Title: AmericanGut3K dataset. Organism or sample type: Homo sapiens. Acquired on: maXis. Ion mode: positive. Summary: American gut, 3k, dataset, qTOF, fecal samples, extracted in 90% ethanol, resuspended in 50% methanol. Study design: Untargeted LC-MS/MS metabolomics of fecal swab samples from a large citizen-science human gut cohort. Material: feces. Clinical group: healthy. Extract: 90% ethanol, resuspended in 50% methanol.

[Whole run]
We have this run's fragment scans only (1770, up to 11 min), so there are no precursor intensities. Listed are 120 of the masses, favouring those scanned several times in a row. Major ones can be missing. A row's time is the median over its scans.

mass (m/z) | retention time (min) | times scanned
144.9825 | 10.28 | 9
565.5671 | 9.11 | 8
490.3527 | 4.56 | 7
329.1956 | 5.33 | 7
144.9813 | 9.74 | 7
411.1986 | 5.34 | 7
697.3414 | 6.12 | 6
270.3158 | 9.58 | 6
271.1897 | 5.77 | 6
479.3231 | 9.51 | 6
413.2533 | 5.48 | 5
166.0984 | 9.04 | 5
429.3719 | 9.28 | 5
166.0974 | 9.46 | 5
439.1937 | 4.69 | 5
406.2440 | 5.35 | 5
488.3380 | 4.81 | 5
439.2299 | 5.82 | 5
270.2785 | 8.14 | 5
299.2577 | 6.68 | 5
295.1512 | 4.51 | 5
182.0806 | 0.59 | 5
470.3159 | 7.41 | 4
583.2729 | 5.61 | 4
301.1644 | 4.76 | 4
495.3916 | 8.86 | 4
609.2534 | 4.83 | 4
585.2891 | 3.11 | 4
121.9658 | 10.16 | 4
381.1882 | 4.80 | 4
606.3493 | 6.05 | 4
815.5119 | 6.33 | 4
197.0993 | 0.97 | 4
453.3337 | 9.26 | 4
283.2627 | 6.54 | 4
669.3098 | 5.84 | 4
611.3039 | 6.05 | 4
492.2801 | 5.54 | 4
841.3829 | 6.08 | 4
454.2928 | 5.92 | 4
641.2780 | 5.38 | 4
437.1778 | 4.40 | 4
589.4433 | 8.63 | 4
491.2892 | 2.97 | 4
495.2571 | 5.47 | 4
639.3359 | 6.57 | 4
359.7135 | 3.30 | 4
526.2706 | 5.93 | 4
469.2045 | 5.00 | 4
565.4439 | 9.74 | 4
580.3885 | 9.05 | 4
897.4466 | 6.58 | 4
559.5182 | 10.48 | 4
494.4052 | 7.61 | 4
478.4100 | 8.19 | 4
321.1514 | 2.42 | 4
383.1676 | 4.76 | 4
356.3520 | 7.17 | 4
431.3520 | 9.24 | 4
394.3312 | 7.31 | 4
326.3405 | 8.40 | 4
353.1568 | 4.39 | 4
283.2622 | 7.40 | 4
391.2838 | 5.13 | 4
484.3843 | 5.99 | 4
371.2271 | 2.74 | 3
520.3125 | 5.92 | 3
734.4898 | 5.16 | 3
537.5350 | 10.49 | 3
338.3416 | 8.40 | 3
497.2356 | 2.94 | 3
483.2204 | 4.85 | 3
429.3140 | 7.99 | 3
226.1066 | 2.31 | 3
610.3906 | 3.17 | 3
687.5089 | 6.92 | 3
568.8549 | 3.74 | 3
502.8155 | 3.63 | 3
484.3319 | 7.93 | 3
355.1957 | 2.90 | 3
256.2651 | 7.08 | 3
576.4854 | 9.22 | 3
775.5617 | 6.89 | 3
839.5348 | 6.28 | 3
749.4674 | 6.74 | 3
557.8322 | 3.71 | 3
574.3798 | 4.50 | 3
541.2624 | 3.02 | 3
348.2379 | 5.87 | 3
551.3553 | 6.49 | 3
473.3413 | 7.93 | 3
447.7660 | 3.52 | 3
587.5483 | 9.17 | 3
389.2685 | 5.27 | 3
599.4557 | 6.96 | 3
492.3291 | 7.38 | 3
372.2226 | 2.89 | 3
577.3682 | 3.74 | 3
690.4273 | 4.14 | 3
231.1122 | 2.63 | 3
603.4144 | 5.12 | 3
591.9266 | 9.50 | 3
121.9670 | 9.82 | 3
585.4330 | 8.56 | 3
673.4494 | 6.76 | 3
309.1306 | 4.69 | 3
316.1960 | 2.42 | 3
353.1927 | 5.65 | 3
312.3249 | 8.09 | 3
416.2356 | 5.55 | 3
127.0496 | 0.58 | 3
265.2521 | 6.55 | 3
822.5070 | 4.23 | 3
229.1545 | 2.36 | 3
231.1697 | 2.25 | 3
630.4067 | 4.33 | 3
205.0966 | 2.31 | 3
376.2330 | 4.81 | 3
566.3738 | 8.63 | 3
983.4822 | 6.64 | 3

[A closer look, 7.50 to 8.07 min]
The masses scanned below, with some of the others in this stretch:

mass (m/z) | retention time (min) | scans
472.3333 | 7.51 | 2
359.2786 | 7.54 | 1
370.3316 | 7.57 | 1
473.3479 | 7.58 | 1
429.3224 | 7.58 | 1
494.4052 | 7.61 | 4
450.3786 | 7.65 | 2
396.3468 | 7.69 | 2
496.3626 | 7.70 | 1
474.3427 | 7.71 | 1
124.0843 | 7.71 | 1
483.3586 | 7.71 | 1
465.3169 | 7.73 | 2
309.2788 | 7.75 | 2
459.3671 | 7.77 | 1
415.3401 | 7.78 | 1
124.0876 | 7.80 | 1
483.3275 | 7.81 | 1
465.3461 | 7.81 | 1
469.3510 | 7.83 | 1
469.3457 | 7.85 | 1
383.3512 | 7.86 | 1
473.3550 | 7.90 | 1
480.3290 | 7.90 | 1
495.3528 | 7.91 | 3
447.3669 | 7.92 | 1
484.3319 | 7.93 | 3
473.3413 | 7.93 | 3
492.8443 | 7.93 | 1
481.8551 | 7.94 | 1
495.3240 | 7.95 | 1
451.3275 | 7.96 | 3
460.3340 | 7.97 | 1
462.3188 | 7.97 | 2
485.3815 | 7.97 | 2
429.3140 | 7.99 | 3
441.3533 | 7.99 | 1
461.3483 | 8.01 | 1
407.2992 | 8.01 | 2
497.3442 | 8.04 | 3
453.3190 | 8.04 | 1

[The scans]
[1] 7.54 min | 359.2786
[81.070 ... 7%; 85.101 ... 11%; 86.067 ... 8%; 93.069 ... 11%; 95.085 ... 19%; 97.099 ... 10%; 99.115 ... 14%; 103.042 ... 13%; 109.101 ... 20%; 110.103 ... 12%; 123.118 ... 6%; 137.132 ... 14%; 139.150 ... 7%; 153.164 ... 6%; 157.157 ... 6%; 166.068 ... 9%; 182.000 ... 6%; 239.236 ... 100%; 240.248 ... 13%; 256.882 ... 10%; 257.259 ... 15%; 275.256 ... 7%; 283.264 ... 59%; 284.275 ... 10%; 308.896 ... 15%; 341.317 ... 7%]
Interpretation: The ion is C20H39O5+. (p = 0.91).
Annotated peaks:
  m/z 81.070 C6H9+
  m/z 85.101 C6H13+
  m/z 93.069 C7H9+
  m/z 95.085 C7H11+
  m/z 109.101 C8H13+
  m/z 137.132 C10H17+
  m/z 239.236 C16H31O+
  m/z 275.256 C16H35O3+

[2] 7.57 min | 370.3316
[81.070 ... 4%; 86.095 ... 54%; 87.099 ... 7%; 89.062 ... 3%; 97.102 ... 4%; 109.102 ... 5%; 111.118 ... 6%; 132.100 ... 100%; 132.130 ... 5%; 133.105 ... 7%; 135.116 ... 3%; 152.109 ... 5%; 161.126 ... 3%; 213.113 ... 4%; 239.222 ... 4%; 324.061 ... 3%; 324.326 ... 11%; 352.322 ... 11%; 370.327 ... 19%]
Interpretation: [M+H]+ of C22H43NO3; a weak lead is Leu-C16:0, CCCCCCCCCCCCCCCC(=O)NC(CC(C)C)C(=O)O or something close to it. (p = 0.67). Class: Carboxylic acids and derivatives.
Candidates for C22H43NO3 [M+H]+, with the chance of each:
  Leu-C16:0, CCCCCCCCCCCCCCCC(=O)NC(CC(C)C)C(=O)O: 0.23
  something else: 0.77
Annotated peaks:
  m/z 86.095 C5H12N+
  m/z 132.100 C6H14NO2+
  m/z 324.326 C21H42NO+
  m/z 352.322 C22H42NO2+
  m/z 370.327 C22H44NO3+ (precursor)

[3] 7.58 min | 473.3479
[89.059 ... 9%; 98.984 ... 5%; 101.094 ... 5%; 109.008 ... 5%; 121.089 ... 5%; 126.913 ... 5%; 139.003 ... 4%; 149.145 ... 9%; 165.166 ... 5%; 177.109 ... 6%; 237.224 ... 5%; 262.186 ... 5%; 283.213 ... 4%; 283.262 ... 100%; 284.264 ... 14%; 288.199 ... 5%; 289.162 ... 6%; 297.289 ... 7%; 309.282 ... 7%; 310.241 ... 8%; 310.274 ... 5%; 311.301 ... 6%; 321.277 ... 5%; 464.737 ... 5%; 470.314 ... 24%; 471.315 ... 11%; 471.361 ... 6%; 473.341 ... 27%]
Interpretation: Ion formula probably C26H49O7+. (p = 0.60).
Annotated peaks:
  m/z 283.262 C18H35O2+
  m/z 289.162 C14H25O6+
  m/z 321.277 C21H37O2+
  m/z 473.341 C26H49O7+ (precursor)

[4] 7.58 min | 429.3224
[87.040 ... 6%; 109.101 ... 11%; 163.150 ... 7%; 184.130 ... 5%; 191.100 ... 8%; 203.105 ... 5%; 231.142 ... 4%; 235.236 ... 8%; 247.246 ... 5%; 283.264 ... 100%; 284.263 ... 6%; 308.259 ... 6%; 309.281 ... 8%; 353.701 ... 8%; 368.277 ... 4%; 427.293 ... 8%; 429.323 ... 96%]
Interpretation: Neutral losses: C6H10O4 to 283.264. Fragments with one fitting formula: 109.101 C8H13+.

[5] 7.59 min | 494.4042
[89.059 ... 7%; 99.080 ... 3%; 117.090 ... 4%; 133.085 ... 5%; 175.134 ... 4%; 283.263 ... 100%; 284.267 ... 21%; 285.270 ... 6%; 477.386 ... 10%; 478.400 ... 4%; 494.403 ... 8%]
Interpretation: The ion is C26H56NO7+. Some main peaks are unassigned, so the spectrum may be mixed.

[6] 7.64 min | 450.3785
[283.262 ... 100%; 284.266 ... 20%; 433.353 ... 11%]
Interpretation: The ion is C24H52NO6+. Some main peaks are unassigned, so the spectrum may be mixed.

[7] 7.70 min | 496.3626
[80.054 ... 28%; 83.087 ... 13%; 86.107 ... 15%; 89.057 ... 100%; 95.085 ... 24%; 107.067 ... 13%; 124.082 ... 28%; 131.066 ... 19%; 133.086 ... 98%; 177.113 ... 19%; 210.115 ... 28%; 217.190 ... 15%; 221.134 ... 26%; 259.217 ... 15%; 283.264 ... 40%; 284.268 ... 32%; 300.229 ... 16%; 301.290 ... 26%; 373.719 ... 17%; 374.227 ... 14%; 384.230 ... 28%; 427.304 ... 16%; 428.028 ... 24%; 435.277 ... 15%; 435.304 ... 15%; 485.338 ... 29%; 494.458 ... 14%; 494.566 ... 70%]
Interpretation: Ion formula probably C28H50NO6+. A better scan would help confirm this.

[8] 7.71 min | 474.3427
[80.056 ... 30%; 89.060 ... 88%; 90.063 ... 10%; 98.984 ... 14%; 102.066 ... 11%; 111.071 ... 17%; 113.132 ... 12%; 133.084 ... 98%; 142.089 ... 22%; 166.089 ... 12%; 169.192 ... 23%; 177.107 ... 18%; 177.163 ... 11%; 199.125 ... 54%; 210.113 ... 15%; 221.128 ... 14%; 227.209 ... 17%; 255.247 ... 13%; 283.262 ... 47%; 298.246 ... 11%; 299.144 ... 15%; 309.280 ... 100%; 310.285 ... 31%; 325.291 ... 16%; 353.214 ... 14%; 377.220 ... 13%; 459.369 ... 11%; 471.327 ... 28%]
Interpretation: Ion formula probably C25H48NO7+.

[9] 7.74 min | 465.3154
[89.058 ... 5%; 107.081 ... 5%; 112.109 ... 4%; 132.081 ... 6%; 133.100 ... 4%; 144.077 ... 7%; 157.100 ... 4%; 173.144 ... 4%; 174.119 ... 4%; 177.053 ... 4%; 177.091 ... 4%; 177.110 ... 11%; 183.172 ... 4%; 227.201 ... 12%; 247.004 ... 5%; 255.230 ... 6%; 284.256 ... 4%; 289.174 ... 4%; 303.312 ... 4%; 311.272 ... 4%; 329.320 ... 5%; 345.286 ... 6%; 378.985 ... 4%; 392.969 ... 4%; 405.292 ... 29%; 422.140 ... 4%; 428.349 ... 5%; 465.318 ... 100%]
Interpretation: Ion formula probably C25H46NaO6+. A better scan would help confirm this.

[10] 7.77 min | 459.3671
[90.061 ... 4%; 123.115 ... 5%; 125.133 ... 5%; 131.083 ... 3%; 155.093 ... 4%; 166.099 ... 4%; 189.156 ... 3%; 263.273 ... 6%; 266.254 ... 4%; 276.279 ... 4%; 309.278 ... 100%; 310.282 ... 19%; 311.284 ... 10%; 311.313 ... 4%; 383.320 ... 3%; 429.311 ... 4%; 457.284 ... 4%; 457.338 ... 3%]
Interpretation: Ion C26H51O6+, likely [M+H]+ of C26H50O6; structure open. (p = 0.76). Class: Fatty Acyls.
Annotated peaks:
  m/z 125.133 C9H17+
  m/z 263.273 C19H35+
  m/z 309.278 C20H37O2+

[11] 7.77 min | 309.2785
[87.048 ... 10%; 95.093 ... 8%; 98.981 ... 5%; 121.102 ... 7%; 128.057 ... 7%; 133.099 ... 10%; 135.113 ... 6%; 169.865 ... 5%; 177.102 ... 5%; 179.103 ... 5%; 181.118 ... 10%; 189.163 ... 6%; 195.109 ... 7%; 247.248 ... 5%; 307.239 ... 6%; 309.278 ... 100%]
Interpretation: Ion formula probably C20H37O2+. A better scan would help confirm this.

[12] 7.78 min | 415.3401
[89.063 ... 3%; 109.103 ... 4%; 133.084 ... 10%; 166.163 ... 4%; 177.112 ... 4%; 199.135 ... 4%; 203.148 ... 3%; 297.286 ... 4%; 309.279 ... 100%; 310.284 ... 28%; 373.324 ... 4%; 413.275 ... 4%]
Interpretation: [M+H]+ of C24H46O5; a weak lead is 2-[2-(2-hydroxyethoxy)ethoxy]ethyl (Z)-octadec-9-enoate, CCCCCCCCC=CCCCCCCCC(=O)OCCOCCOCCO or something close to it. (p = 0.63).
Annotated peaks:
  m/z 309.279 C20H37O2+

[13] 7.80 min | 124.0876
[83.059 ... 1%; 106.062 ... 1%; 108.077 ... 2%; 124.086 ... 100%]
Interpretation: Ion formula probably C6H10N3+. A better scan would help confirm this.

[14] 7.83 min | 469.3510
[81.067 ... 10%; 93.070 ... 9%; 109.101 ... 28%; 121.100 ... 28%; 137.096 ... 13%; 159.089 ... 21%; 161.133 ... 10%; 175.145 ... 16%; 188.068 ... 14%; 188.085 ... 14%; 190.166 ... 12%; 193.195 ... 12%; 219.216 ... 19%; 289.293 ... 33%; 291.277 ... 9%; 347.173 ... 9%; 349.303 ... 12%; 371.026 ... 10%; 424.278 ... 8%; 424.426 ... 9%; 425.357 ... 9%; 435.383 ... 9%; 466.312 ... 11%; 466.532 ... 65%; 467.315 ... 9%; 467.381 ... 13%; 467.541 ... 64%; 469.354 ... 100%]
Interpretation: Fragments with one fitting formula: 137.096 C9H13O+, 121.100 C9H13+, 109.101 C8H13+, 93.070 C7H9+.

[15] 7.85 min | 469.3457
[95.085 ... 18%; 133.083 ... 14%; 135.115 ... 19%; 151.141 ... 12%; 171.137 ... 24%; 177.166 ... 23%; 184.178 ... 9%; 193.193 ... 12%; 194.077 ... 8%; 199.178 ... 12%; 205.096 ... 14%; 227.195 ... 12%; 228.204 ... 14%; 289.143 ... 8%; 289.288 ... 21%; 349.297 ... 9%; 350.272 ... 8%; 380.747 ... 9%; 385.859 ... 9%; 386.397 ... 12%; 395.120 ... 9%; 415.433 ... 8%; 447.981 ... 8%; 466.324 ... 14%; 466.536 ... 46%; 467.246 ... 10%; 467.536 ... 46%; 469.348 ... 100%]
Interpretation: Fragments with one fitting formula: 135.115 C10H15+, 95.085 C7H11+.

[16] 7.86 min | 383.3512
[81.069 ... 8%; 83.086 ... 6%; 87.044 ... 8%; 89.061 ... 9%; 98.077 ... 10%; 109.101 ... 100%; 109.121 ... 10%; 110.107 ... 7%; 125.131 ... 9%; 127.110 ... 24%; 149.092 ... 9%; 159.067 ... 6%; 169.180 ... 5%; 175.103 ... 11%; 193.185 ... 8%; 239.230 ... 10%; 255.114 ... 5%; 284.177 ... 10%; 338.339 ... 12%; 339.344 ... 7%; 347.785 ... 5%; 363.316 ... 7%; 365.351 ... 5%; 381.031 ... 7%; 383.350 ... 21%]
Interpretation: Ion formula probably C24H47O3+. (p = 0.81).
Annotated peaks:
  m/z 81.069 C6H9+
  m/z 83.086 C6H11+
  m/z 87.044 C4H7O2+
  m/z 109.101 C8H13+
  m/z 127.110 C8H15O+
  m/z 383.350 C24H47O3+ (precursor)

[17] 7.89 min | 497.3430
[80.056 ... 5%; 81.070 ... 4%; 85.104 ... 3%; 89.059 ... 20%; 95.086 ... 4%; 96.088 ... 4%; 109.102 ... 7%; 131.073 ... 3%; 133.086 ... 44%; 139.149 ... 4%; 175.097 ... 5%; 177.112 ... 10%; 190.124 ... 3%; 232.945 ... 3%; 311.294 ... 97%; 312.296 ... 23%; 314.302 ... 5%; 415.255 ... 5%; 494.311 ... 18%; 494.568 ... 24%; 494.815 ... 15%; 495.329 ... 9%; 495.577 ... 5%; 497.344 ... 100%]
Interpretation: Ion formula probably C26H50NaO7+. Another ion of the same compound would help confirm this. (p = 0.69).
Annotated peaks:
  m/z 81.070 C6H9+
  m/z 139.149 C10H19+
  m/z 311.294 C20H39O2+
  m/z 497.344 C26H50NaO7+ (precursor)

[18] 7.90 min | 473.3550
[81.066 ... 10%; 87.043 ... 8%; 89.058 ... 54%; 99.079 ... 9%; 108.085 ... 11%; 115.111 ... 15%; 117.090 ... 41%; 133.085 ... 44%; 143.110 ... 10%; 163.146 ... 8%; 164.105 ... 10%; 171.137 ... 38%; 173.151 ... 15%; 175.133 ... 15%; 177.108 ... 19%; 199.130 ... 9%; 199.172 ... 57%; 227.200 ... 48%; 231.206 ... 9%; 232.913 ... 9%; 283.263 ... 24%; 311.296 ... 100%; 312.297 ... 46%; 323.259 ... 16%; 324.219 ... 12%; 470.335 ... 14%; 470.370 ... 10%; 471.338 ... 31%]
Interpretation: Fragments with one fitting formula: 87.043 C4H7O2+.

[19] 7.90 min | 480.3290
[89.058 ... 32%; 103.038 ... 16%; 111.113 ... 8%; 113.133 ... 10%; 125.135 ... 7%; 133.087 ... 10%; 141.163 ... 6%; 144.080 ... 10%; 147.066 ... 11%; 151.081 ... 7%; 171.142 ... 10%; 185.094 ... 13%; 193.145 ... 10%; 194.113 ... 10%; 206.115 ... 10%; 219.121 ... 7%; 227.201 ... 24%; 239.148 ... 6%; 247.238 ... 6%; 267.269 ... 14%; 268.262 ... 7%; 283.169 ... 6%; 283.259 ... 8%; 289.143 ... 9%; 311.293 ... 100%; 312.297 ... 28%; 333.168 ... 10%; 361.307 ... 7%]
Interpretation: Ion formula probably C27H46NO6+. A better scan would help confirm this. (p = 0.72).
Annotated peaks:
  m/z 103.038 C4H7O3+
  m/z 141.163 C10H21+
  m/z 193.145 C12H19NO+•
  m/z 219.121 C10H19O5+
  m/z 239.148 C10H23O6+
  m/z 267.269 C18H35O+
  m/z 268.262 C17H34NO+
  m/z 311.293 C20H39O2+
  m/z 361.307 C24H41O2+

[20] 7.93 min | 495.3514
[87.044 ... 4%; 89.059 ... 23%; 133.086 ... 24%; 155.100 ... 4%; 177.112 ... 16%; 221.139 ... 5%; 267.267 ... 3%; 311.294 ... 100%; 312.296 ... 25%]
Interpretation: Fragments with one fitting formula: 89.059 C4H9O2+. Often a marker: 89.059 (polyethylene glycol unit); isomers are possible.

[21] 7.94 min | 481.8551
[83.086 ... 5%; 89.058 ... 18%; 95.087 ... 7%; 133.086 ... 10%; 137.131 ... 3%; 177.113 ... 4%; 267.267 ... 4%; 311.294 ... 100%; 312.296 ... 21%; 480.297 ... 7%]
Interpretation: Fragments with one fitting formula: 89.058 C4H9O2+, 83.086 C6H11+. Often a marker: 89.058 (polyethylene glycol unit); isomers are possible.

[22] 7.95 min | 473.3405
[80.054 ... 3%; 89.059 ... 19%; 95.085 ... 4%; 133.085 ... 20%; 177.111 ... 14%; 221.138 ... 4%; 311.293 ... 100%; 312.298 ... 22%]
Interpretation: Ion formula probably C28H45N2O4+. A better scan would help confirm this. (p = 0.57).
Annotated peaks:
  m/z 311.293 C20H39O2+

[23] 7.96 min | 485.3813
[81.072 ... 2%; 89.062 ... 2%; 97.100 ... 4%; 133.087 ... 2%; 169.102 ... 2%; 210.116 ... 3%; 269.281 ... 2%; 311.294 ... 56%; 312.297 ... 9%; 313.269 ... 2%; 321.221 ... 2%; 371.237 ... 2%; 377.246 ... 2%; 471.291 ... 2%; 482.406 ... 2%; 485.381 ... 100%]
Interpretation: Ion formula probably C28H53O6+. A better scan would help confirm this. (p = 0.78).
Candidates for C28H52O6 [M+H]+, with the chance of each:
  C=C(C)C(=O)OCCOCCOCCOC(=O)CCCCCCCCCCCCCCCCC: 0.20
  something else: 0.80
Annotated peaks:
  m/z 97.100 C7H13+
  m/z 311.294 C20H39O2+
  m/z 485.381 C28H53O6+ (precursor)

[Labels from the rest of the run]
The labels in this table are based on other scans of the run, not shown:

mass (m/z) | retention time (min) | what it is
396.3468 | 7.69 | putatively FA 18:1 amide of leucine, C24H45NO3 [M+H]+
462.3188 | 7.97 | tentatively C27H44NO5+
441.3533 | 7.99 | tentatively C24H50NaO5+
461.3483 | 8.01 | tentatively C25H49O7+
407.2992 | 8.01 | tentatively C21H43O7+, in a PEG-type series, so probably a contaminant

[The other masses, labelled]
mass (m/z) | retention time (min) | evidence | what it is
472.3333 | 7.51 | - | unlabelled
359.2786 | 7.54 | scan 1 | C20H39O5+
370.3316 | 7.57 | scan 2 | tentatively Leu-C16:0 or an isomer, C22H43NO3 [M+H]+
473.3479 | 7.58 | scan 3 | tentatively C26H49O7+
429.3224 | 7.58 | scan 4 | unlabelled
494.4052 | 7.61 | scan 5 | probably C26H56NO7+ (the spectrum may be mixed)
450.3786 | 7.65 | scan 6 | probably C24H52NO6+ (the spectrum may be mixed)
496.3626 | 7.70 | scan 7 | tentatively C28H50NO6+
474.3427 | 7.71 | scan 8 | tentatively C25H48NO7+
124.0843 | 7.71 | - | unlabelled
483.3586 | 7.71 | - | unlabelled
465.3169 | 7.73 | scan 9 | tentatively C25H46NaO6+
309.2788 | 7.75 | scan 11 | tentatively C20H37O2+
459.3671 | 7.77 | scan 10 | probably C26H50O6 [M+H]+
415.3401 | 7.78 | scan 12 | tentatively 2-[2-(2-hydroxyethoxy)ethoxy]ethyl (Z)-octadec-9-enoate or an isomer, C24H46O5 [M+H]+, usually a lab contaminant
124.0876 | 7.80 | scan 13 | tentatively C6H10N3+
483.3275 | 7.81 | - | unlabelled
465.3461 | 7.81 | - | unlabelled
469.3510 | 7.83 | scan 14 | unlabelled
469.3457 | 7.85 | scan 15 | unlabelled
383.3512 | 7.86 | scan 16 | tentatively C24H47O3+
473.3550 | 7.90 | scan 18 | unlabelled
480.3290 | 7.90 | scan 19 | tentatively C27H46NO6+
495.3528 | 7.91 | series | probably a PEG-type polymer or detergent, in a series 44.026 Da apart in neutral mass
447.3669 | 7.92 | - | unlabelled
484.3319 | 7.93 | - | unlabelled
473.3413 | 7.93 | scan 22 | tentatively C28H45N2O4+
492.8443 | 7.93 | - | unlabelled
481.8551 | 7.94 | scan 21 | unlabelled
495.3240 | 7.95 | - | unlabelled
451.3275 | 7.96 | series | probably a PEG-type polymer or detergent, in a series 44.026 Da apart in neutral mass
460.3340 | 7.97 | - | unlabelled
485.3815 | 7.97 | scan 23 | tentatively C28H53O6+
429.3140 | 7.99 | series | probably a PEG-type polymer or detergent, in a series 44.026 Da apart in neutral mass
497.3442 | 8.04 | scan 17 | tentatively C26H50NaO7+
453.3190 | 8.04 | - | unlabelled